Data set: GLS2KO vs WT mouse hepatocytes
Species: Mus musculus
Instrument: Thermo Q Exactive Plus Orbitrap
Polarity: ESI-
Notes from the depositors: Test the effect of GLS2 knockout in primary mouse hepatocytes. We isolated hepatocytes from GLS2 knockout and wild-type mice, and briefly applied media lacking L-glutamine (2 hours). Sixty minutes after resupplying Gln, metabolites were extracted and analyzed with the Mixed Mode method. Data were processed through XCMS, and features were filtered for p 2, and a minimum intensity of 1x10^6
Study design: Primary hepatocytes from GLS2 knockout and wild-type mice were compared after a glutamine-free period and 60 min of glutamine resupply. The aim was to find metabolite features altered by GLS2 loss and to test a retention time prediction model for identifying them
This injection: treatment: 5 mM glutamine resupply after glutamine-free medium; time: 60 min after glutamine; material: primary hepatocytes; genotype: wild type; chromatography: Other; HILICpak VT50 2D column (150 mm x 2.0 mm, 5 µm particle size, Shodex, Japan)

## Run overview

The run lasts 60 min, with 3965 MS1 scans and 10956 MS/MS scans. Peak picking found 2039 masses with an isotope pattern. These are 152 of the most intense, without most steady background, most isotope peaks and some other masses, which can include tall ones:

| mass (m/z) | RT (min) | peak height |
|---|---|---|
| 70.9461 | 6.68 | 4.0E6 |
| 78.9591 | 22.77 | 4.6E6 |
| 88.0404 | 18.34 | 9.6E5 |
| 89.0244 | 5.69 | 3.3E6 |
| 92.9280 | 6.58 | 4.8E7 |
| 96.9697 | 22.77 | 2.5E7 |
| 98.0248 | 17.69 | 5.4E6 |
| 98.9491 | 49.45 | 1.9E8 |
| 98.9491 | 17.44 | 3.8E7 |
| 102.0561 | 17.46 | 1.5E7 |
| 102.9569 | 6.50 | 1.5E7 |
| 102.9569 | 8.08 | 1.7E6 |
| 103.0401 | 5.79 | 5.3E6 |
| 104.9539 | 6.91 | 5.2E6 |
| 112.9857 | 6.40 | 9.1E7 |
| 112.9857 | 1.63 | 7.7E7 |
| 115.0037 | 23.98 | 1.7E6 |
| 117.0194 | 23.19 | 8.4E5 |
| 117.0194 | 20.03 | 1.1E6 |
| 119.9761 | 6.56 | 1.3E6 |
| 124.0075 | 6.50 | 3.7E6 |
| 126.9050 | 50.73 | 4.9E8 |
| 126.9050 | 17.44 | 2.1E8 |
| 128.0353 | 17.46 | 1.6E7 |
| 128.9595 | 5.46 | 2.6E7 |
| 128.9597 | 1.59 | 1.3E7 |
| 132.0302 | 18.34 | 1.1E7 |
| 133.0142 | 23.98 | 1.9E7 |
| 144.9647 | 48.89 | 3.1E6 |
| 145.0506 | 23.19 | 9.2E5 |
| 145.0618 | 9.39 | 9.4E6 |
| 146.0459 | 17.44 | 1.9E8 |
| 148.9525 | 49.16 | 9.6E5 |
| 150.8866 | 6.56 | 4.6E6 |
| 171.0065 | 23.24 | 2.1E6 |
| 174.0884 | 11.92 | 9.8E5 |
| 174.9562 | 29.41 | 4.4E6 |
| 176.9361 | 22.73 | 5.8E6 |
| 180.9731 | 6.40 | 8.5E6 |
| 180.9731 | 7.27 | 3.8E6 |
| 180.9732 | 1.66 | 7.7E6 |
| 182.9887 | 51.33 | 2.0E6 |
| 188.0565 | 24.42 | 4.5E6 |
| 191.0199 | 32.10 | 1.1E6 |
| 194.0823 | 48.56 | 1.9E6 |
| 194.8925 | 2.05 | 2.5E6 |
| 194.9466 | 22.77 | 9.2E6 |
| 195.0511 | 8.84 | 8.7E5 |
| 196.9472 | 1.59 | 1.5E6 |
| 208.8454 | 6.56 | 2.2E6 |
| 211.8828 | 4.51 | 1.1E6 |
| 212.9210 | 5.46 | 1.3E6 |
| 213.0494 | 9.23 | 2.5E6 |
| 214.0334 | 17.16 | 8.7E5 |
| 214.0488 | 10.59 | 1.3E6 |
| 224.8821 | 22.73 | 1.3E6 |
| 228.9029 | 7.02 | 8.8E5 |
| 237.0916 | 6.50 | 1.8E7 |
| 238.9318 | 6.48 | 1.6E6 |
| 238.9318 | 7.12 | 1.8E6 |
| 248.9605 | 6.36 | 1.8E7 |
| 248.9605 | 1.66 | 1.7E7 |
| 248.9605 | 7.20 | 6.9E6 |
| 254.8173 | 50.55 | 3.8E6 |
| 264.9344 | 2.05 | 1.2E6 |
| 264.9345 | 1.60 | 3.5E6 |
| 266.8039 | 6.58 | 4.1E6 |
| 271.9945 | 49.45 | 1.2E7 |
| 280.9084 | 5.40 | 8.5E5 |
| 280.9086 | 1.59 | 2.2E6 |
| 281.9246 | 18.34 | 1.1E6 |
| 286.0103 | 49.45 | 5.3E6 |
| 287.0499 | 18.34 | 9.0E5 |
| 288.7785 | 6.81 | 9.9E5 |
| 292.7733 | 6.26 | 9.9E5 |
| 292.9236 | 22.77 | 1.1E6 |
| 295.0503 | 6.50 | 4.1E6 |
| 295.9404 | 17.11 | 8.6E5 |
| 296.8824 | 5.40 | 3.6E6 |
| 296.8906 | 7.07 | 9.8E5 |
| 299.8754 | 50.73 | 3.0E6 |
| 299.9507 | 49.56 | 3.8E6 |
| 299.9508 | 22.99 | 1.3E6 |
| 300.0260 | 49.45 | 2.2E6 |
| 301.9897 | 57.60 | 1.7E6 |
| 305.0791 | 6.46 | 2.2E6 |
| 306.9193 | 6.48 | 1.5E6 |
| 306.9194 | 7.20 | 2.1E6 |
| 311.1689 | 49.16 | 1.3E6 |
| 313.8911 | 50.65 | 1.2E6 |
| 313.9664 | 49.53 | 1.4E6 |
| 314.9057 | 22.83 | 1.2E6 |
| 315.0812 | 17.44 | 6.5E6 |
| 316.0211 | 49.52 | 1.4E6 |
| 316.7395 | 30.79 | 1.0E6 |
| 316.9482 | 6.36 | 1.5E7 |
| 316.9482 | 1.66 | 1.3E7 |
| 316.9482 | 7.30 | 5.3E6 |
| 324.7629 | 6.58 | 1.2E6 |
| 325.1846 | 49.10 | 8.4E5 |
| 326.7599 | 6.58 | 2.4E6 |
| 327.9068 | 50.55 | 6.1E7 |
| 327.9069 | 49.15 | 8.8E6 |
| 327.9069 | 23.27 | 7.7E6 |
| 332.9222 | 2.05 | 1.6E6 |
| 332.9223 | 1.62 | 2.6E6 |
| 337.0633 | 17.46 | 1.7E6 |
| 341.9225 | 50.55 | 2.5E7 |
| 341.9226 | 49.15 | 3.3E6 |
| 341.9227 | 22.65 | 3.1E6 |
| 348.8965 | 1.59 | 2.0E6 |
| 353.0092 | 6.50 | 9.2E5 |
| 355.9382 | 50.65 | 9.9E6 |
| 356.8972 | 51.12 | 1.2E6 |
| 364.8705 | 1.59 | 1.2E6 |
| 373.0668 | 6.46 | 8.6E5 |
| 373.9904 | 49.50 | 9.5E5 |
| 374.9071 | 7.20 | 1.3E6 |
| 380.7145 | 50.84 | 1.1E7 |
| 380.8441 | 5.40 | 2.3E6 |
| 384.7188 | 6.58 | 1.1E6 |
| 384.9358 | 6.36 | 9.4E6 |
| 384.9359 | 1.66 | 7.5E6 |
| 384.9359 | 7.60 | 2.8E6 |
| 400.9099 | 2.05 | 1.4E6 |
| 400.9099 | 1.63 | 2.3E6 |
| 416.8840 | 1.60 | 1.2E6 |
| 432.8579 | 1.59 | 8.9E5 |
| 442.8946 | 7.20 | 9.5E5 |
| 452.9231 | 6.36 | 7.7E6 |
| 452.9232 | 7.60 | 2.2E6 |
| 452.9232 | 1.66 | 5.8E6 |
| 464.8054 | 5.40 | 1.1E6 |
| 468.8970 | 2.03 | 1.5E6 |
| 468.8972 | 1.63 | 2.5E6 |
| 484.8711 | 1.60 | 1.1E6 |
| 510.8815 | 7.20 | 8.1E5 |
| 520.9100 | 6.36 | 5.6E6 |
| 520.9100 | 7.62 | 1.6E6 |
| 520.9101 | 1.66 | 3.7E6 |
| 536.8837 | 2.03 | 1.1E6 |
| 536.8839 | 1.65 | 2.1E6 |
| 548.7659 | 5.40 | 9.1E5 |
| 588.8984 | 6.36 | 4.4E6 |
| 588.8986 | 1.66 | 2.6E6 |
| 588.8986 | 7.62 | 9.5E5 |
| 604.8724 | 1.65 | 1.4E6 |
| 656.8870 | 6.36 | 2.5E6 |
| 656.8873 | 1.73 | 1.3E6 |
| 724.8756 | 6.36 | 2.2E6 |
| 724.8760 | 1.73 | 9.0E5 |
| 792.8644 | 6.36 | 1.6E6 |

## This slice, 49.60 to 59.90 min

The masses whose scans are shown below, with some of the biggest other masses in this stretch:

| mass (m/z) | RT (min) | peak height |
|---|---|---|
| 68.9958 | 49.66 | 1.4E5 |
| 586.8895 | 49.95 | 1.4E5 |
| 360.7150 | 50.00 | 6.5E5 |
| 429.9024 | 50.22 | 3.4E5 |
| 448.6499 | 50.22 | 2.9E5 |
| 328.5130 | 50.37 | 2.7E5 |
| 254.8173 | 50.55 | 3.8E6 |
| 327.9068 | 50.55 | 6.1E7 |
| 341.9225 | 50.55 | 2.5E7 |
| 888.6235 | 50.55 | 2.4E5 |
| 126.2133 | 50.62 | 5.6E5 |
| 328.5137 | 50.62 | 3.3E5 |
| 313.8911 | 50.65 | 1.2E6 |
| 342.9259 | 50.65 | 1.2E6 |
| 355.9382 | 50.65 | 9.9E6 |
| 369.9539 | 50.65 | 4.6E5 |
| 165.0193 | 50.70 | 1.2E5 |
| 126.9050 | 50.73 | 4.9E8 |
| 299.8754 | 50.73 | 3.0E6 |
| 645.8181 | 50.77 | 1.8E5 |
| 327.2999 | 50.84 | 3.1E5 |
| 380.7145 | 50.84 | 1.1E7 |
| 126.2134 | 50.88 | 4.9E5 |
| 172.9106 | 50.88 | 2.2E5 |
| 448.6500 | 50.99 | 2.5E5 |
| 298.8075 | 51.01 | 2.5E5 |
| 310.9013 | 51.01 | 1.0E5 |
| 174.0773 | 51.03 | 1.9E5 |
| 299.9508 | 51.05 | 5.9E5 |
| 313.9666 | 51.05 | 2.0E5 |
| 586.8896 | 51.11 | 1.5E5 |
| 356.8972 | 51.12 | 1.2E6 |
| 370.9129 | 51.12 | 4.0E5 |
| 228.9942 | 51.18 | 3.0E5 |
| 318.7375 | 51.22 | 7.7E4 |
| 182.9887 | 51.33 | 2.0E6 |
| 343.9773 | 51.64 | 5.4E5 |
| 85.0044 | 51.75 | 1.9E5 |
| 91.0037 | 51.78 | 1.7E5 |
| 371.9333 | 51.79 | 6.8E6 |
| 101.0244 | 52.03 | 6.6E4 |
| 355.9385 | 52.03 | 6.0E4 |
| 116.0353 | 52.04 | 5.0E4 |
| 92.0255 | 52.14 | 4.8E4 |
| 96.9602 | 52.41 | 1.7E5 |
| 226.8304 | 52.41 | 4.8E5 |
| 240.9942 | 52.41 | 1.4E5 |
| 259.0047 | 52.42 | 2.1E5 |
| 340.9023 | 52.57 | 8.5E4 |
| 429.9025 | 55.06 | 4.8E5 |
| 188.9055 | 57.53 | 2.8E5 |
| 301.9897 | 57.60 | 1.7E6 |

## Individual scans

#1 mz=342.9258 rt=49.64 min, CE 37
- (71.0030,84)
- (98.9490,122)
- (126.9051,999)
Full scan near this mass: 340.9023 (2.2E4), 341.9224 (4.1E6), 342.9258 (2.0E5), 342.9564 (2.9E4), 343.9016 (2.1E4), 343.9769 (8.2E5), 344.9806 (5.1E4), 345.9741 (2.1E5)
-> Likely inorganic or metal-containing ion. Confidence 0.65.

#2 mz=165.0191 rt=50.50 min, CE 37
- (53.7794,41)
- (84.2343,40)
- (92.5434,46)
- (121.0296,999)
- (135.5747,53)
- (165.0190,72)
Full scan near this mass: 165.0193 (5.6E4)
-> Likely formula C8H6O4 ([M-H]-, ion C8H5O4-). This scan alone may not settle the call. Confidence 0.90.
Peaks:
165.0190 precursor
121.0296 C7H5O2-

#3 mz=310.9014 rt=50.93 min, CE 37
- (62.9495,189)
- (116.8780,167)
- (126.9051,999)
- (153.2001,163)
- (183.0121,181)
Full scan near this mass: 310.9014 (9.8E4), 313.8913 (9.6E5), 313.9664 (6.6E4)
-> Likely inorganic or metal-containing ion. Confidence 0.65.

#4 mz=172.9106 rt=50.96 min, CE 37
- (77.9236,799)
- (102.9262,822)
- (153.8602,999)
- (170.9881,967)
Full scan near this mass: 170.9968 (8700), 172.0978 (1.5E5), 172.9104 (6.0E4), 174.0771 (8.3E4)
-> Likely inorganic or metal-containing ion. Confidence 0.65.

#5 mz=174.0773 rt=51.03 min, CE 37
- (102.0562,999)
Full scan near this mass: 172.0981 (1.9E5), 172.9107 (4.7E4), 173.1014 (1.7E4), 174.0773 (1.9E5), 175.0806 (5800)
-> Likely formula C7H13NO4 ([M-H]-, ion C7H12NO4-). Confidence 0.98. Class: Carboxylic acids and derivatives.
Peaks:
102.0562 C4H8NO2-

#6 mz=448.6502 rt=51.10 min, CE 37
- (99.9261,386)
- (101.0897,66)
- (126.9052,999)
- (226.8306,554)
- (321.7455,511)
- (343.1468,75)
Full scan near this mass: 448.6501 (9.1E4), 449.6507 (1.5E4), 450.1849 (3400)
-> Likely inorganic or metal-containing ion. Confidence 0.80.

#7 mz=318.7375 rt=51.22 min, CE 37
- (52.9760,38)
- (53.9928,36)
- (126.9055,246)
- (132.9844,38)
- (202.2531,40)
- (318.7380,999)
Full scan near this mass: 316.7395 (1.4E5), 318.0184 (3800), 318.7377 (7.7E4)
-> Likely inorganic or metal-containing ion. Confidence 0.65.

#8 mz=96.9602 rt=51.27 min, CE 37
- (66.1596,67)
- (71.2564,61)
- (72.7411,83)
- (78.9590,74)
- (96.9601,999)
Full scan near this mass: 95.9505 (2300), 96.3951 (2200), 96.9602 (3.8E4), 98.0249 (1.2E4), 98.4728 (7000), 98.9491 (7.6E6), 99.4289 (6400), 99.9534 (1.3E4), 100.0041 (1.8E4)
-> Best ion formula, uncertain: HO4S-. Possibly formed in the source.

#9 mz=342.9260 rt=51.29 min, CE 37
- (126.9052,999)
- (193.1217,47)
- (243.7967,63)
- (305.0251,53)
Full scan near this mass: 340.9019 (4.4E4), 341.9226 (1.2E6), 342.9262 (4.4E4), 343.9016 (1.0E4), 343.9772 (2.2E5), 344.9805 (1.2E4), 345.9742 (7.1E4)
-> Likely inorganic or metal-containing ion. Confidence 0.65.

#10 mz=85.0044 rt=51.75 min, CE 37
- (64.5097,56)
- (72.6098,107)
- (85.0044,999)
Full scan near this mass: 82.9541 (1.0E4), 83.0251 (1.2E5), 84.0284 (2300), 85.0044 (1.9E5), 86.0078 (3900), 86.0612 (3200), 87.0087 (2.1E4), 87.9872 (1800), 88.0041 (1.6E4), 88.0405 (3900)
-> Ion formula C2HN2O2-; adduct and structure open. This scan alone may not settle the call.

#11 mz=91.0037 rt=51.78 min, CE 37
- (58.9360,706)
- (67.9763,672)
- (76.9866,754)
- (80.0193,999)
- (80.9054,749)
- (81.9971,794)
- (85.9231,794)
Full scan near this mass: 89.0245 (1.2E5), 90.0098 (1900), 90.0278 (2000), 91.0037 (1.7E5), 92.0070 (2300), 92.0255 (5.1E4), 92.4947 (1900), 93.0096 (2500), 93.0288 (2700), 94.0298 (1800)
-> Best ion formula, uncertain: C2H3O4-. Another ion of the same compound would help confirm this. Much of the strong signal is not assigned to this ion.

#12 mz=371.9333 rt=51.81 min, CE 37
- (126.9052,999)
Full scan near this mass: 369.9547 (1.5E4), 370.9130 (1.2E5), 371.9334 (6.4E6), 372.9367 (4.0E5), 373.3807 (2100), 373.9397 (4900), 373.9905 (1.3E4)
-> Likely inorganic or metal-containing ion. Confidence 0.65.

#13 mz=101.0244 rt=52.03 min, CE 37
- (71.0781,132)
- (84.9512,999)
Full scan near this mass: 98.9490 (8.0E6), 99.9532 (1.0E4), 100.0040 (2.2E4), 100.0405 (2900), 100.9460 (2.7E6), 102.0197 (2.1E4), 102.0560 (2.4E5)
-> Likely formula C4H6O3 ([M-H]-, ion C4H5O3-). The spectrum may be mixed.

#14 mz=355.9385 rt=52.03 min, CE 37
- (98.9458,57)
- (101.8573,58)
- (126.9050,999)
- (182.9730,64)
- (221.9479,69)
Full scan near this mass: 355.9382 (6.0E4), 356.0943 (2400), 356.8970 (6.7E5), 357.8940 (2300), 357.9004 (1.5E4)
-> Likely inorganic or metal-containing ion. Confidence 0.65.

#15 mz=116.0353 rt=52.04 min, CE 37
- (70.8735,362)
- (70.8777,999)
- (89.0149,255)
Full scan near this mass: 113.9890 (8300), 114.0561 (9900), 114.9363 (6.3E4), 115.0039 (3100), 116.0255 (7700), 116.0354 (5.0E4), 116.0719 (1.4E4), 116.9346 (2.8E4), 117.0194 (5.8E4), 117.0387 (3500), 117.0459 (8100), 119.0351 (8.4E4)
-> Best ion formula, uncertain: C4H6NO3-. This scan alone may not settle the call. Much of the strong signal is not assigned to this ion.

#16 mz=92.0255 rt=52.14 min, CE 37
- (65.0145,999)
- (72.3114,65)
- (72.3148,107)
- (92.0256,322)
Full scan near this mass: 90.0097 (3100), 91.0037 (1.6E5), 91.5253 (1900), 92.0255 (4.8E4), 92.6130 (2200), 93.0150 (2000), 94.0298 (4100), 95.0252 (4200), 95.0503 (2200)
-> Likely formula C4H3N3 ([M-H]-, ion C4H2N3-). Confidence 0.93. Class: Organonitrogen compounds. This scan alone may not settle the call.
Peaks:
92.0256 precursor
65.0145 C3HN2-
Ranked candidates for C4H3N3 [M-H]-:
2-(aminomethylidene)propanedinitrile, N#CC(C#N)=CN, p=43%
2-aminobut-2-enedinitrile, N#CC=C(N)C#N, p=4%
1H-pyrazole-4-carbonitrile, N#Cc1cn[nH]c1, p=3%
not listed, p=50%

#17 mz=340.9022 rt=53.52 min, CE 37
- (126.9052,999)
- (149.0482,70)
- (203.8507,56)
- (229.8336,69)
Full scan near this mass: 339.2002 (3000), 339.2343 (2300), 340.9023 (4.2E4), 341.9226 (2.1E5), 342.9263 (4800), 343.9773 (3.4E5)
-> Likely inorganic or metal-containing ion. Confidence 0.65.

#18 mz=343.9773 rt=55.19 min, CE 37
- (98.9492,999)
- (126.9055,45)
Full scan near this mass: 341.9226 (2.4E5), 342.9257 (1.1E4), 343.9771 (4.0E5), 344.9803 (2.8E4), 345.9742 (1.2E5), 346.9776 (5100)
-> Likely inorganic or metal-containing ion. Confidence 0.65.

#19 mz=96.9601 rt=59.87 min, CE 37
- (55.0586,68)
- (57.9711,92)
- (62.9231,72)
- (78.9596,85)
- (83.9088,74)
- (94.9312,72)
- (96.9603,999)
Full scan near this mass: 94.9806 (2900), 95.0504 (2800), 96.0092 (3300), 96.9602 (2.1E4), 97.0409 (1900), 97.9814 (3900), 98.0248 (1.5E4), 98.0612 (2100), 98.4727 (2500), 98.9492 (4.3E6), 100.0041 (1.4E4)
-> Likely inorganic or metal-containing ion. Confidence 0.65.

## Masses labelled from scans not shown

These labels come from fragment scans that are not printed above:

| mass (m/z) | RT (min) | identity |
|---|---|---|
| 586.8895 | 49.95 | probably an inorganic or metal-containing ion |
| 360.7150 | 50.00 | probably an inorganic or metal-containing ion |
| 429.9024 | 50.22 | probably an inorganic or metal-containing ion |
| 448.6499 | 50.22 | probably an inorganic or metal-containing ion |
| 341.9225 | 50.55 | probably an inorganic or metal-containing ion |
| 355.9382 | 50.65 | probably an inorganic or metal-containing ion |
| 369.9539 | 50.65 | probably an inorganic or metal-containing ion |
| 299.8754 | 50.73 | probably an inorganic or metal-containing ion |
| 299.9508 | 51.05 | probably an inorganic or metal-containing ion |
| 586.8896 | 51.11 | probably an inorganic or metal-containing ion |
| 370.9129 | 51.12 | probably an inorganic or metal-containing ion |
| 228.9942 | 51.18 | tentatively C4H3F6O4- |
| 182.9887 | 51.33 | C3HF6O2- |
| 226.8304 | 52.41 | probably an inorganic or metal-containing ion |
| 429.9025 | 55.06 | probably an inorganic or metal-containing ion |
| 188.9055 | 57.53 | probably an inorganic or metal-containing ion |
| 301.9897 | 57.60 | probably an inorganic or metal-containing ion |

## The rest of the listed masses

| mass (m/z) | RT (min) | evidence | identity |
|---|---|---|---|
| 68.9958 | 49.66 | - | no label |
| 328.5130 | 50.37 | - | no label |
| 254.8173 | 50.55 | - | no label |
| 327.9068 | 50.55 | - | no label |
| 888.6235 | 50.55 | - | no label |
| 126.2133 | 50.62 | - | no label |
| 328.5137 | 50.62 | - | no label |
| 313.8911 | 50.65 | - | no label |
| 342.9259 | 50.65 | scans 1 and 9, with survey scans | probably an isotope peak of 341.9225 |
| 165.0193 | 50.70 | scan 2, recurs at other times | probably C8H6O4 [M-H]- (perhaps background, or a peak's tail) |
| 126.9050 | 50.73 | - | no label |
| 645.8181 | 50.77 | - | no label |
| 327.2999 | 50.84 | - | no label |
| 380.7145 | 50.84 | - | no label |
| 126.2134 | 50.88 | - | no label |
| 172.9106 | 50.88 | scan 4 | probably an inorganic or metal-containing ion |
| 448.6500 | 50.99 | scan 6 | probably an inorganic or metal-containing ion |
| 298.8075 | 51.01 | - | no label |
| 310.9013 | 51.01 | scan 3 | probably an inorganic or metal-containing ion |
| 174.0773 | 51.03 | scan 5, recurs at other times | probably C7H13NO4 [M-H]- (perhaps background, or a peak's tail) |
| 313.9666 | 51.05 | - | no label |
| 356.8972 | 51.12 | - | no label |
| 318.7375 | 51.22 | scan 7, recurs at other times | probably an inorganic or metal-containing ion (perhaps background, or a peak's tail) |
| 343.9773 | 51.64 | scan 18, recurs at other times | probably an inorganic or metal-containing ion (perhaps background, or a peak's tail) |
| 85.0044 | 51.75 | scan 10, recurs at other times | probably C2HN2O2- (perhaps background, or a peak's tail) |
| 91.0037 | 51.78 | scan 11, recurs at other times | tentatively C2H3O4- (the spectrum may be mixed) (perhaps background, or a peak's tail) |
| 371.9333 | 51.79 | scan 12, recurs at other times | probably an inorganic or metal-containing ion (perhaps background, or a peak's tail) |
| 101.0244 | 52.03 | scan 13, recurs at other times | probably C4H6O3 [M-H]- (the spectrum may be mixed) (perhaps background, or a peak's tail) |
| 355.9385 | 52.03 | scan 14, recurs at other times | probably an inorganic or metal-containing ion (perhaps background, or a peak's tail) |
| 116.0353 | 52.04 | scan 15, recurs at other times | tentatively C4H6NO3- (the spectrum may be mixed) (perhaps background, or a peak's tail) |
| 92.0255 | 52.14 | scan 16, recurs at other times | probably C4H3N3 [M-H]- (perhaps background, or a peak's tail) |
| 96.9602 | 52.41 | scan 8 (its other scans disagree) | tentatively HO4S- |
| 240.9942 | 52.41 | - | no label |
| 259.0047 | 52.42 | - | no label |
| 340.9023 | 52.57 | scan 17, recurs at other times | probably an inorganic or metal-containing ion (perhaps background, or a peak's tail) |